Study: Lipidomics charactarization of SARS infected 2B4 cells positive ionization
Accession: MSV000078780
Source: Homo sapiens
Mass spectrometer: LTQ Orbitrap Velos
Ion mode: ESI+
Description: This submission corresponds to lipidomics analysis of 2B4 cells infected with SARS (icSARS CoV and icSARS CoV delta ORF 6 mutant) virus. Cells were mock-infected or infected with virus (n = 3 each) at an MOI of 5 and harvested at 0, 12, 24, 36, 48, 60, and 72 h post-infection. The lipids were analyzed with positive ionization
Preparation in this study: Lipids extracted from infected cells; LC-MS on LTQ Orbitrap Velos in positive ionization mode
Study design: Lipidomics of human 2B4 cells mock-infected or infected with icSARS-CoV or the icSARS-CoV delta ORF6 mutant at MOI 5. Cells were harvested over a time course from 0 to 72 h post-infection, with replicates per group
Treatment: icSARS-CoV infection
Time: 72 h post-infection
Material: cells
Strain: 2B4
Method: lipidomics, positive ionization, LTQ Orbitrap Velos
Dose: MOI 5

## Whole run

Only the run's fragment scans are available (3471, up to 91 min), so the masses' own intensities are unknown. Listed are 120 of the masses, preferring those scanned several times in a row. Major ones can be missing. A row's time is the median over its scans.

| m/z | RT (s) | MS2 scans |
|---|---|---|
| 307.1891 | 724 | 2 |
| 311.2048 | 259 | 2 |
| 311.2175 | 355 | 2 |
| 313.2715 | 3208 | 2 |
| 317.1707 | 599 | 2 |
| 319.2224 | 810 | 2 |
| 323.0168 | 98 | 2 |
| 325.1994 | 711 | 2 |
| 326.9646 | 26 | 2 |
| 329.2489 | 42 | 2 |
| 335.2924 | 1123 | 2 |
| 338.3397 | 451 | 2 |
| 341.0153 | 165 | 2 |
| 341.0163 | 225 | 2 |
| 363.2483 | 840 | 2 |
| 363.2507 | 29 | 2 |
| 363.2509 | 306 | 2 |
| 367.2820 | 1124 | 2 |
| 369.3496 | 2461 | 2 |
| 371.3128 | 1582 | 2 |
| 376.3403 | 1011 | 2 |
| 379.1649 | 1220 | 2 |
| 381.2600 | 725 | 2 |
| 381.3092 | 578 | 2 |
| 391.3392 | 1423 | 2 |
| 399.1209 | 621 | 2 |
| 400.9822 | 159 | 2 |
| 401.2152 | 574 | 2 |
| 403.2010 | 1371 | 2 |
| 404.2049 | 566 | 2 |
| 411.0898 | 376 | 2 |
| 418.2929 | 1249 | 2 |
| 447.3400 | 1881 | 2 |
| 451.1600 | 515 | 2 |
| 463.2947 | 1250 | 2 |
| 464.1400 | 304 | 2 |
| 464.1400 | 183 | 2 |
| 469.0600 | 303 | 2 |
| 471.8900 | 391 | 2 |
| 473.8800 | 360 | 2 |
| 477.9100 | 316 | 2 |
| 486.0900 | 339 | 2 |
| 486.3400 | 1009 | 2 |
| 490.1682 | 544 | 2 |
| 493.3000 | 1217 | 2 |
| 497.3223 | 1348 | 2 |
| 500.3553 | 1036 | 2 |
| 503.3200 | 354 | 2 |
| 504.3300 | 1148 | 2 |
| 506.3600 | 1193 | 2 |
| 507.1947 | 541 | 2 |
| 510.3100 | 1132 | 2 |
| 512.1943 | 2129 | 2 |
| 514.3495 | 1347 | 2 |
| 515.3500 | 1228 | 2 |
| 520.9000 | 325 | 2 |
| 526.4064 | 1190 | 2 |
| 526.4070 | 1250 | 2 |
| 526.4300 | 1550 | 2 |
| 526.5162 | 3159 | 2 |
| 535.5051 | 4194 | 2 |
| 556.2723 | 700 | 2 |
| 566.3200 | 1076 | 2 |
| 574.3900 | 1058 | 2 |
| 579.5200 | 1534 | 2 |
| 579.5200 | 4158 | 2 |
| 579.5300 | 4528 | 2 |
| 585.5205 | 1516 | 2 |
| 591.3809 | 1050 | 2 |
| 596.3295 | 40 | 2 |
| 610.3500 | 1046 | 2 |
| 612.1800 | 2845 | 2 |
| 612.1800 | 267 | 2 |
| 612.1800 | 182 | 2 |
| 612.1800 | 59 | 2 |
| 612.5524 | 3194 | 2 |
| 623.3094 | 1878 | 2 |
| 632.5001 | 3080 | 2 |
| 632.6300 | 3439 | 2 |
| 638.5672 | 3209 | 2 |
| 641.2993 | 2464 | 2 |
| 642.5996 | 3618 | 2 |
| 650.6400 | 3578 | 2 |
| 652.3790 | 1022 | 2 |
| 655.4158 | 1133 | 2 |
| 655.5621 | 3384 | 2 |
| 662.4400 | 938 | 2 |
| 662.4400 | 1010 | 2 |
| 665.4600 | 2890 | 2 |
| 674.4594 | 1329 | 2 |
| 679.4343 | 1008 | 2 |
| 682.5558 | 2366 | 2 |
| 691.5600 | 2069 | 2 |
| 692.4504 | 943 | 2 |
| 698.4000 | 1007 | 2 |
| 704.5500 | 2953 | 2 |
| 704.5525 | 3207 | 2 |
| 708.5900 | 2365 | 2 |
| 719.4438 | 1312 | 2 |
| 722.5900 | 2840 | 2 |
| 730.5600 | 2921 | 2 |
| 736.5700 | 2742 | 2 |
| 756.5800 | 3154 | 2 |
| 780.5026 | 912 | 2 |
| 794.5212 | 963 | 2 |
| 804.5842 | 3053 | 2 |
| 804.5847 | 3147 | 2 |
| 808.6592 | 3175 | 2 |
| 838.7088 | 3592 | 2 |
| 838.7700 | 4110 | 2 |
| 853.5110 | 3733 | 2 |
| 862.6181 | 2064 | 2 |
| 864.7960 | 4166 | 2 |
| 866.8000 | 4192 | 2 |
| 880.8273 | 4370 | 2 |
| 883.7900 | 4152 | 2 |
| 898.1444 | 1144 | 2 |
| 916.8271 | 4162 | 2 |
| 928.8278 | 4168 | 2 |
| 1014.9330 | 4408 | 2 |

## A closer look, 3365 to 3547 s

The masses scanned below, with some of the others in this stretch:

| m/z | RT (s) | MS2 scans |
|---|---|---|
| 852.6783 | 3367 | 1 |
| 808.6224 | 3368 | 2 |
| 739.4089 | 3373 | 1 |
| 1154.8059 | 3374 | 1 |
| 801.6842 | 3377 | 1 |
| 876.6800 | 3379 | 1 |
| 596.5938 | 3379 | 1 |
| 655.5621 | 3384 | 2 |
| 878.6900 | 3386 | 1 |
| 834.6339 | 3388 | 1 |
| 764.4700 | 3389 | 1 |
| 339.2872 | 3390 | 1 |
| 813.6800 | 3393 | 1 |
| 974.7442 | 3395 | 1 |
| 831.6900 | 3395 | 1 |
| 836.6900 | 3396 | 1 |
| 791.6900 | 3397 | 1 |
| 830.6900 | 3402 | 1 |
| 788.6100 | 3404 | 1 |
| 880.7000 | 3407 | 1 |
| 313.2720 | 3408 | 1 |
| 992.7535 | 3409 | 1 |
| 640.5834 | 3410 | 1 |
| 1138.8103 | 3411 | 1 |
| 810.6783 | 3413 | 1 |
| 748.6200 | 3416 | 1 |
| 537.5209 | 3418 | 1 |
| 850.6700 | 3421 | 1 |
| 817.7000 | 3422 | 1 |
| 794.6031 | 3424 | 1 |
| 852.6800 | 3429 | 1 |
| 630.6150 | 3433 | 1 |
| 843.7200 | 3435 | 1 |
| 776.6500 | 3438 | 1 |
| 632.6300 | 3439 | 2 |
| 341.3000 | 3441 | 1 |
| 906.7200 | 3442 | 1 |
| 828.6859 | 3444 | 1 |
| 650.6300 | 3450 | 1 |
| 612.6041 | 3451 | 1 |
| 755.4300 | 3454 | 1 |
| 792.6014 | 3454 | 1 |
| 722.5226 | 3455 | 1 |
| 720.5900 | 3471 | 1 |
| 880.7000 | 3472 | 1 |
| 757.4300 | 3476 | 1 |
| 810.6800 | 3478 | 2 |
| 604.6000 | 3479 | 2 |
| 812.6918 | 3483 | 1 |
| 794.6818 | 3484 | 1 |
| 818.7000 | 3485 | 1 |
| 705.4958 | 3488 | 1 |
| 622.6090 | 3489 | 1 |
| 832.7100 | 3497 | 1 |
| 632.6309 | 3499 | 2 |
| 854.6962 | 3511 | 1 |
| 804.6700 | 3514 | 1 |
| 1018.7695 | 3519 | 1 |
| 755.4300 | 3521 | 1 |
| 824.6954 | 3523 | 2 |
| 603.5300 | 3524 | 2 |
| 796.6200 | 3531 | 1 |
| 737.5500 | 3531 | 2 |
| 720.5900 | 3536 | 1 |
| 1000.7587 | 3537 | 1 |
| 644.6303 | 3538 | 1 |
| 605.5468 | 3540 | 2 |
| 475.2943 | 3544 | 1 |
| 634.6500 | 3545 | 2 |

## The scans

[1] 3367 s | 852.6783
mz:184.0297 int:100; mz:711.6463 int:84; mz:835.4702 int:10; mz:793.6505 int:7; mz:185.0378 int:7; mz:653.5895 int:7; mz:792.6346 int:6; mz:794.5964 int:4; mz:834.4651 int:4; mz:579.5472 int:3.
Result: Ion formula probably C50H95NO7P+. This scan alone may not settle the call. Estimated probability 0.70.

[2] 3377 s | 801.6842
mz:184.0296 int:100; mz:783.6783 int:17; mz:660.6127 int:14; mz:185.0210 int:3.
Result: Ion C46H94N2O6P+, likely [M+H]+ of C46H93N2O6P; structure open. Estimated probability 0.77.

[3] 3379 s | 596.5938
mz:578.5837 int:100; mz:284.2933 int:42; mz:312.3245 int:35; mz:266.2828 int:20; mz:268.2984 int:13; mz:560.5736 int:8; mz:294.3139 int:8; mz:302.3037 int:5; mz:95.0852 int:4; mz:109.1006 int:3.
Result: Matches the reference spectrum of Cer 38:0;O2: C38H77NO3, ion [M+H]+. Compound class: ceramide.
Assigned peaks: m/z 578.5837 C38H76NO2+ (loss of H2O); m/z 560.5736 C38H74NO+ (loss of 2 H2O); m/z 312.3245 C20H42NO+; m/z 302.3037 C18H40NO2+; m/z 294.3139 C20H40N+; m/z 284.2933 C18H38NO+; m/z 268.2984 C18H38N+; m/z 266.2828 C18H36N+; m/z 109.1006 C8H13+; m/z 95.0852 C7H11+

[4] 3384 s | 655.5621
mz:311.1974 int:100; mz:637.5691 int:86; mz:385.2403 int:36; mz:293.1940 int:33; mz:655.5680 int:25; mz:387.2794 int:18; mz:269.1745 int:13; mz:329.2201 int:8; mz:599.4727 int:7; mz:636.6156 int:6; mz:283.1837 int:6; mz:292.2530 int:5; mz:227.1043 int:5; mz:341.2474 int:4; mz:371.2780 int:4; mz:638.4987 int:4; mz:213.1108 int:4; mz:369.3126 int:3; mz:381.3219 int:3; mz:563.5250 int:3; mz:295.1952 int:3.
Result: The ion is C43H75O4+. This scan alone may not settle the call. Some main peaks are unassigned, so the spectrum may be mixed.

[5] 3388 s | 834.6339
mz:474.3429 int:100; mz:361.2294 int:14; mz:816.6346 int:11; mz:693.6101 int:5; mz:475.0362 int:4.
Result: The ion is C49H89NO7P+. Estimated probability 0.91. Class: Glycerophospholipids. This scan alone may not settle the call.

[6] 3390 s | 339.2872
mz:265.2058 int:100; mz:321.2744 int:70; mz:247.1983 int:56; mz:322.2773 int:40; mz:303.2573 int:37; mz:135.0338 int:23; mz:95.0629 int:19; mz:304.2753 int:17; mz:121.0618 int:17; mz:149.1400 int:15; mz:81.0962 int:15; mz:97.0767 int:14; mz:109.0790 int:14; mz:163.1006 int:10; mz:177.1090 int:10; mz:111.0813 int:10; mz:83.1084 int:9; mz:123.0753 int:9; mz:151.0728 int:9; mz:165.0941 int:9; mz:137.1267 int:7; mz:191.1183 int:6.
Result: The ion is C21H39O3+. This scan alone may not settle the call. Some main peaks are unassigned, so the spectrum may be mixed.

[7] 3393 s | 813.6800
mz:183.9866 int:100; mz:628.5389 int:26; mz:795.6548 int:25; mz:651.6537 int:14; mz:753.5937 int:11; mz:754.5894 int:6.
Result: Ion formula probably C47H94N2O6P+. This scan alone may not settle the call.

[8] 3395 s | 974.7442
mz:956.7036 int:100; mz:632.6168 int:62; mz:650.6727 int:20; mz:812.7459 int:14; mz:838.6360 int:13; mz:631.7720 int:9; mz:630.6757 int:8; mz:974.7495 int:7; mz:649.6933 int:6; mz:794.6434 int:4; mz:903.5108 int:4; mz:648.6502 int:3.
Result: Ion formula probably C54H104NO13+. This scan alone may not settle the call.

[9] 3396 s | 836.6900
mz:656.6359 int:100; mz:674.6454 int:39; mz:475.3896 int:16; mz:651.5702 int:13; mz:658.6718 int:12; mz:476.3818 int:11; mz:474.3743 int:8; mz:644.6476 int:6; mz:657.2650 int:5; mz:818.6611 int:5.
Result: Ion formula probably C50H94NO8+. This scan alone may not settle the call.

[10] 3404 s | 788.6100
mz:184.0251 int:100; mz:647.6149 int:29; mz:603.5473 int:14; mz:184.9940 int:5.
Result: Ion formula probably C44H87NO8P+. This scan alone may not settle the call.

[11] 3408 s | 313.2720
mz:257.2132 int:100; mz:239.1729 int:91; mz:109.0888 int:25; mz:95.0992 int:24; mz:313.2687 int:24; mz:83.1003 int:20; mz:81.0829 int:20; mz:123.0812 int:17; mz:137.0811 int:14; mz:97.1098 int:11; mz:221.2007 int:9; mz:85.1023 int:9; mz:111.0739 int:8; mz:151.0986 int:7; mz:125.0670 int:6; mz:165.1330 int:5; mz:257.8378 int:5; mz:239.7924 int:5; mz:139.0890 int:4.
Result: The ion is C19H37O3+. This scan alone may not settle the call. Some main peaks are unassigned, so the spectrum may be mixed.

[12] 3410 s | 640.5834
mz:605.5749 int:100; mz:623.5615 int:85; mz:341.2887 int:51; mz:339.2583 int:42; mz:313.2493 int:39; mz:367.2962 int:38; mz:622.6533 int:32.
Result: The ion is C39H78NO5+. This scan alone may not settle the call.

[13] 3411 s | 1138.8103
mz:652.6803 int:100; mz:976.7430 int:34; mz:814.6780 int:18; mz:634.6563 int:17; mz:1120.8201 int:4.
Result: Ion formula probably C60H116NO18+. This scan alone may not settle the call.

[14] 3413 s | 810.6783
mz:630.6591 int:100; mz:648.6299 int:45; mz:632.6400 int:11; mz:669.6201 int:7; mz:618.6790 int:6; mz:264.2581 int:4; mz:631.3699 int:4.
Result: The ion is C48H92NO8+. This scan alone may not settle the call.

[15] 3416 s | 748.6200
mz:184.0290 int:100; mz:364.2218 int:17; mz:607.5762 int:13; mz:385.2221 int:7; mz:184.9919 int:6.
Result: Ion formula probably C42H87NO7P+. This scan alone may not settle the call.

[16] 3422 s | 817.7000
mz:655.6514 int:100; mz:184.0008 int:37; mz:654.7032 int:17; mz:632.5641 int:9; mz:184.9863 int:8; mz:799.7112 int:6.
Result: Ion formula probably C47H96N2O6P+. The selected precursor is its M+2 isotope peak.

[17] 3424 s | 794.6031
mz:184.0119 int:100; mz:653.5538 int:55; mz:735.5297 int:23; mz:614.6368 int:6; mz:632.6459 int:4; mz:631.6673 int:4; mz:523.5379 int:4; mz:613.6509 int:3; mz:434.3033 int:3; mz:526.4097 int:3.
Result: Ion formula probably C46H85NO7P+. Estimated probability 0.78. Class: Glycerophospholipids. This scan alone may not settle the call.
Assigned peaks: m/z 735.5297 C43H76O7P+ (loss of C3H9N)

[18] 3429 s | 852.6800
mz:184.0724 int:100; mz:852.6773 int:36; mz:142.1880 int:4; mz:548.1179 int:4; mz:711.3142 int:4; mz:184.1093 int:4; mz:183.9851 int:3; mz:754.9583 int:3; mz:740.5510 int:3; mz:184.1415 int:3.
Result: Level 3: PC O-42:4 | C50H94NO7P | [M+H]+. Only the total of carbons and double bonds is known.
Assigned peaks: m/z 852.6773 C50H95NO7P+ precursor; m/z 184.0724 C5H15NO4P+

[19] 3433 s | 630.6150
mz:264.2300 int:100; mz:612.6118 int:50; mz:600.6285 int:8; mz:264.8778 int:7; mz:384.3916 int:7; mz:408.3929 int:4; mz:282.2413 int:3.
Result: A weak lead: Cer 42:2;O2, C42H81NO3, [M+H-H2O]+. This scan alone may not settle the call. Estimated probability 0.67.
Assigned peaks: m/z 264.2300 C17H30NO+

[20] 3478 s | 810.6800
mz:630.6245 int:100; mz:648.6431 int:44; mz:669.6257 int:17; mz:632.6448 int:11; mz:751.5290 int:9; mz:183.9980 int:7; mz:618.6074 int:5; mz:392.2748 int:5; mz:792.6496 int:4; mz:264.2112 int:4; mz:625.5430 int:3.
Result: The ion is C48H92NO8+. This scan alone may not settle the call.

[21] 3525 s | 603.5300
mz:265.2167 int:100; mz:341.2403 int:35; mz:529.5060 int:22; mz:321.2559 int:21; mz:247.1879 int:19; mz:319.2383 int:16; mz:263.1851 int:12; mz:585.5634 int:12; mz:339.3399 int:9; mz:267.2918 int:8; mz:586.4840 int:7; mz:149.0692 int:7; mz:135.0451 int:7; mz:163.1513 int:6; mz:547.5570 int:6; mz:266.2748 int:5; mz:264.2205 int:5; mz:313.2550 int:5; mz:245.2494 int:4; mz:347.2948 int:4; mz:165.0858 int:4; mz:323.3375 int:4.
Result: The ion is C39H71O4+. This scan alone may not settle the call.

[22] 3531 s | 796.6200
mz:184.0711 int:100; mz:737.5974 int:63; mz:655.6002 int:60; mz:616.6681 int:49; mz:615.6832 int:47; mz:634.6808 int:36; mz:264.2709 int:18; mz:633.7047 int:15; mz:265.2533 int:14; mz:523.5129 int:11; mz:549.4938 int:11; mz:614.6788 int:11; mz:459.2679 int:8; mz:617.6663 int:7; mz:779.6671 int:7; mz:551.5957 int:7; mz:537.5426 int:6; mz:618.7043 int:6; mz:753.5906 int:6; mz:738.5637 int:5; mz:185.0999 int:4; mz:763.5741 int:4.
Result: Precursor ion composition C46H87NO7P+; no structure assigned.
Assigned peaks: m/z 655.6002 C44H79O3+

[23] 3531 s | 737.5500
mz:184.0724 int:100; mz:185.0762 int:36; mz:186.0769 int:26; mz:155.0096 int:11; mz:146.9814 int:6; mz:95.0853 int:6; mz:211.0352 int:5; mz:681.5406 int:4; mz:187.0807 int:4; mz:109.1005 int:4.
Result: Likely the lipid SM 37:5;O2 (C42H77N2O6P, [M+H]+). Estimated probability 0.76.
Assigned peaks: m/z 211.0352 C6H12O6P+; m/z 184.0724 C5H15NO4P+; m/z 155.0096 C3H8O5P+; m/z 95.0853 C7H11+

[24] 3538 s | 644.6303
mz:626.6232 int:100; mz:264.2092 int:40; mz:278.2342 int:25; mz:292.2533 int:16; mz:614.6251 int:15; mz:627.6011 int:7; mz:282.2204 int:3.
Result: Ion formula probably C43H82NO2+.

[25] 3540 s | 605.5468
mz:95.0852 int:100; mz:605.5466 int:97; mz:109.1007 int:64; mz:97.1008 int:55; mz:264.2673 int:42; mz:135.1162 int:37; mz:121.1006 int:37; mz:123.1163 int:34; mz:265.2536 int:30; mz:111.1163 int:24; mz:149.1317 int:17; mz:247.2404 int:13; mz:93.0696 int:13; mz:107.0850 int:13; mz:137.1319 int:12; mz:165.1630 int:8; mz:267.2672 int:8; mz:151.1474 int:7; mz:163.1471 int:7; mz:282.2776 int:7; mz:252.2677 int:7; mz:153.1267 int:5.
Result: Ion C39H73O4+, likely [M+H-H2O]+ of C39H74O5; structure open. Estimated probability 0.94. Class: Glycerolipids.
Assigned peaks: m/z 605.5466 C39H73O4+ precursor; m/z 267.2672 C18H35O+; m/z 247.2404 C18H31+; m/z 165.1630 C12H21+; m/z 163.1471 C12H19+; m/z 153.1267 C10H17O+; m/z 151.1474 C11H19+; m/z 149.1317 C11H17+; m/z 137.1319 C10H17+; m/z 135.1162 C10H15+; m/z 123.1163 C9H15+; m/z 121.1006 C9H13+; m/z 111.1163 C8H15+; m/z 109.1007 C8H13+; m/z 107.0850 C8H11+; m/z 97.1008 C7H13+; m/z 95.0852 C7H11+; m/z 93.0696 C7H9+

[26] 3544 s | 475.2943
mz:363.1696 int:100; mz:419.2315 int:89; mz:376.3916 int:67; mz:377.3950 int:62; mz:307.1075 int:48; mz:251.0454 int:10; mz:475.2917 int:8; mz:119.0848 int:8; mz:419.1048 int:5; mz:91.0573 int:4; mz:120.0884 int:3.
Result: Ion C28H44O4P+, likely [M+H]+ of C28H43O4P; structure open. Estimated probability 0.96.
Assigned peaks: m/z 475.2917 C28H44O4P+ precursor; m/z 419.2315 C24H36O4P+ (loss of C4H8); m/z 363.1696 C20H28O4P+; m/z 307.1075 C16H20O4P+; m/z 251.0454 C12H12O4P+; m/z 119.0848 C9H11+
Ranked candidates for C28H43O4P [M+H]+: bis(2,4-ditert-butylphenyl) hydrogen phosphate, CC(C)(C)c1ccc(OP(=O)(O)Oc2ccc(C(C)(C)C)cc2C(C)(C)C)c(C(C)(C)C)c1: 0.27; bis(2,6-ditert-butylphenyl) hydrogen phosphate, CC(C)(C)c1cccc(C(C)(C)C)c1OP(=O)(O)Oc1c(C(C)(C)C)cccc1C(C)(C)C: 0.05; bis(3,5-ditert-butylphenyl) hydrogen phosphate, CC(C)(C)c1cc(OP(=O)(O)Oc2cc(C(C)(C)C)cc(C(C)(C)C)c2)cc(C(C)(C)C)c1: 0.05; bis(3,5-ditert-butyl-4-hydroxyphenyl)phosphinic acid, CC(C)(C)c1cc(P(=O)(O)c2cc(C(C)(C)C)c(O)c(C(C)(C)C)c2)cc(C(C)(C)C)c1O: 0.03; none of these: 0.60

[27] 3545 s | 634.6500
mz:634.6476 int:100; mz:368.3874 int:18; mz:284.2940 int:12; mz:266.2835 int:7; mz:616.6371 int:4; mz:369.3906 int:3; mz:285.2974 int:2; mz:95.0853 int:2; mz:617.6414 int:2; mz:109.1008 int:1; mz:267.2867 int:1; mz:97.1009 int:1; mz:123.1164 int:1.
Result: [M+H-H2O]+ of Cer 42:0;O2, C42H85NO3. Estimated probability 0.91.
Assigned peaks: m/z 634.6476 C42H84NO2+ precursor; m/z 616.6371 C42H82NO+ (loss of H2O); m/z 368.3874 C24H50NO+; m/z 284.2940 C18H38NO+; m/z 266.2835 C18H36N+; m/z 123.1164 C9H15+; m/z 109.1008 C8H13+; m/z 97.1009 C7H13+; m/z 95.0853 C7H11+

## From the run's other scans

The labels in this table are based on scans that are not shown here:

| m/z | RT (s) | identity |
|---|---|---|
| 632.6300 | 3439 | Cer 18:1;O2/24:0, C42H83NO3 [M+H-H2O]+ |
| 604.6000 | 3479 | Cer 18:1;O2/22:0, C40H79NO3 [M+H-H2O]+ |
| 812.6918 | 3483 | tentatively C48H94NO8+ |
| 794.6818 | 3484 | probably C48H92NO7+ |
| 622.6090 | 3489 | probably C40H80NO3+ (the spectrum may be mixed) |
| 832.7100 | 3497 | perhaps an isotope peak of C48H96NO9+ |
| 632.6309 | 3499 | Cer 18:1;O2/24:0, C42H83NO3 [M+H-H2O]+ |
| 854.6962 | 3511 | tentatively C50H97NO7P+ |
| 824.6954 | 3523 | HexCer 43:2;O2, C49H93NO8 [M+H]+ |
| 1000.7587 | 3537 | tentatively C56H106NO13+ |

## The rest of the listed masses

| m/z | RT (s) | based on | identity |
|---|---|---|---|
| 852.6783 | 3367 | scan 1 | tentatively C50H95NO7P+ |
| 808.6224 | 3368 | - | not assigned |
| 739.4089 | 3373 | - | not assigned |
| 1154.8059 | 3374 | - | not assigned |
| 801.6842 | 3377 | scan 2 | probably C46H93N2O6P [M+H]+ |
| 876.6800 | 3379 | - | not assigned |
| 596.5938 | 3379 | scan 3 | putatively Cer 38:0;O2, C38H77NO3 [M+H]+ |
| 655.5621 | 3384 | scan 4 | probably C43H75O4+ (the spectrum may be mixed) |
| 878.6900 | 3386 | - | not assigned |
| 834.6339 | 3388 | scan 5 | probably C49H89NO7P+ |
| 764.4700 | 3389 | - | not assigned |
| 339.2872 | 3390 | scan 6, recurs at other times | probably C21H39O3+ (the spectrum may be mixed) (perhaps background, or a peak's tail) |
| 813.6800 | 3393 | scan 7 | tentatively C47H94N2O6P+ |
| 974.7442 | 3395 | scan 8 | tentatively C54H104NO13+ |
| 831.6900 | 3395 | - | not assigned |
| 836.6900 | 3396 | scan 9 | tentatively C50H94NO8+ |
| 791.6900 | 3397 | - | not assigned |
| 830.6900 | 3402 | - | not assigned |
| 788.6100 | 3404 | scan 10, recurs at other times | tentatively C44H87NO8P+ (perhaps background, or a peak's tail) |
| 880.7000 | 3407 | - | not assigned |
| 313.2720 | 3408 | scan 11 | probably C19H37O3+ (the spectrum may be mixed) |
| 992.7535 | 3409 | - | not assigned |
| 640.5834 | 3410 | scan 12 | probably C39H78NO5+ |
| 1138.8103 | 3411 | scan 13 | tentatively C60H116NO18+ |
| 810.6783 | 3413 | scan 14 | probably C48H92NO8+ |
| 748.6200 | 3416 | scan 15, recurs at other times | tentatively C42H87NO7P+ (perhaps background, or a peak's tail) |
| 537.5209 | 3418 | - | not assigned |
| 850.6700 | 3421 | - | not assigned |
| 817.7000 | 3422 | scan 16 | perhaps an isotope peak of C47H96N2O6P+ |
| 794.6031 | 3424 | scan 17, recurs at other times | tentatively C46H85NO7P+ (perhaps background, or a peak's tail) |
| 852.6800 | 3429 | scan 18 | PC O-42:4, C50H94NO7P [M+H]+ |
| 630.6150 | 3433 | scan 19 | tentatively Cer 42:2;O2, C42H81NO3 [M+H-H2O]+ |
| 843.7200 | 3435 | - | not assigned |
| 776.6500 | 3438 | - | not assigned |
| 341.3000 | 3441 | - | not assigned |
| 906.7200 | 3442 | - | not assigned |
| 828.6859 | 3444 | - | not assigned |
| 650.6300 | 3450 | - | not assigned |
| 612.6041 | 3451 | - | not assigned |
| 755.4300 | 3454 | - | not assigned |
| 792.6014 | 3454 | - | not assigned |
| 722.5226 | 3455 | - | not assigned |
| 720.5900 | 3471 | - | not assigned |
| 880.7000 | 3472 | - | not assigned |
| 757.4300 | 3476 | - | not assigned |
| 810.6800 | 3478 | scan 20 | probably C48H92NO8+ |
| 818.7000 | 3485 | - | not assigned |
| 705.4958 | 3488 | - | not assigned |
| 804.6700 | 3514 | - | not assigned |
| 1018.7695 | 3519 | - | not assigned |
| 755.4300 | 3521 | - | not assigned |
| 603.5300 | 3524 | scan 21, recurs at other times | probably C39H71O4+ (perhaps background, or a peak's tail) |
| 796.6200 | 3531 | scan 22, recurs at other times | C46H87NO7P+ (perhaps background, or a peak's tail) |
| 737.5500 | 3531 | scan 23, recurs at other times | likely SM 37:5;O2, C42H77N2O6P [M+H]+ (perhaps background, or a peak's tail) |
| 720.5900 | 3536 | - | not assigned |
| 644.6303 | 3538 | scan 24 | tentatively C43H82NO2+ |
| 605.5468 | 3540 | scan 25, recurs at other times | probably C39H74O5 [M+H-H2O]+ (perhaps background, or a peak's tail) |
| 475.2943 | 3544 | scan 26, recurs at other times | probably C28H43O4P [M+H]+ (perhaps background, or a peak's tail) |
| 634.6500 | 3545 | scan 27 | Cer 42:0;O2, C42H85NO3 [M+H-H2O]+ |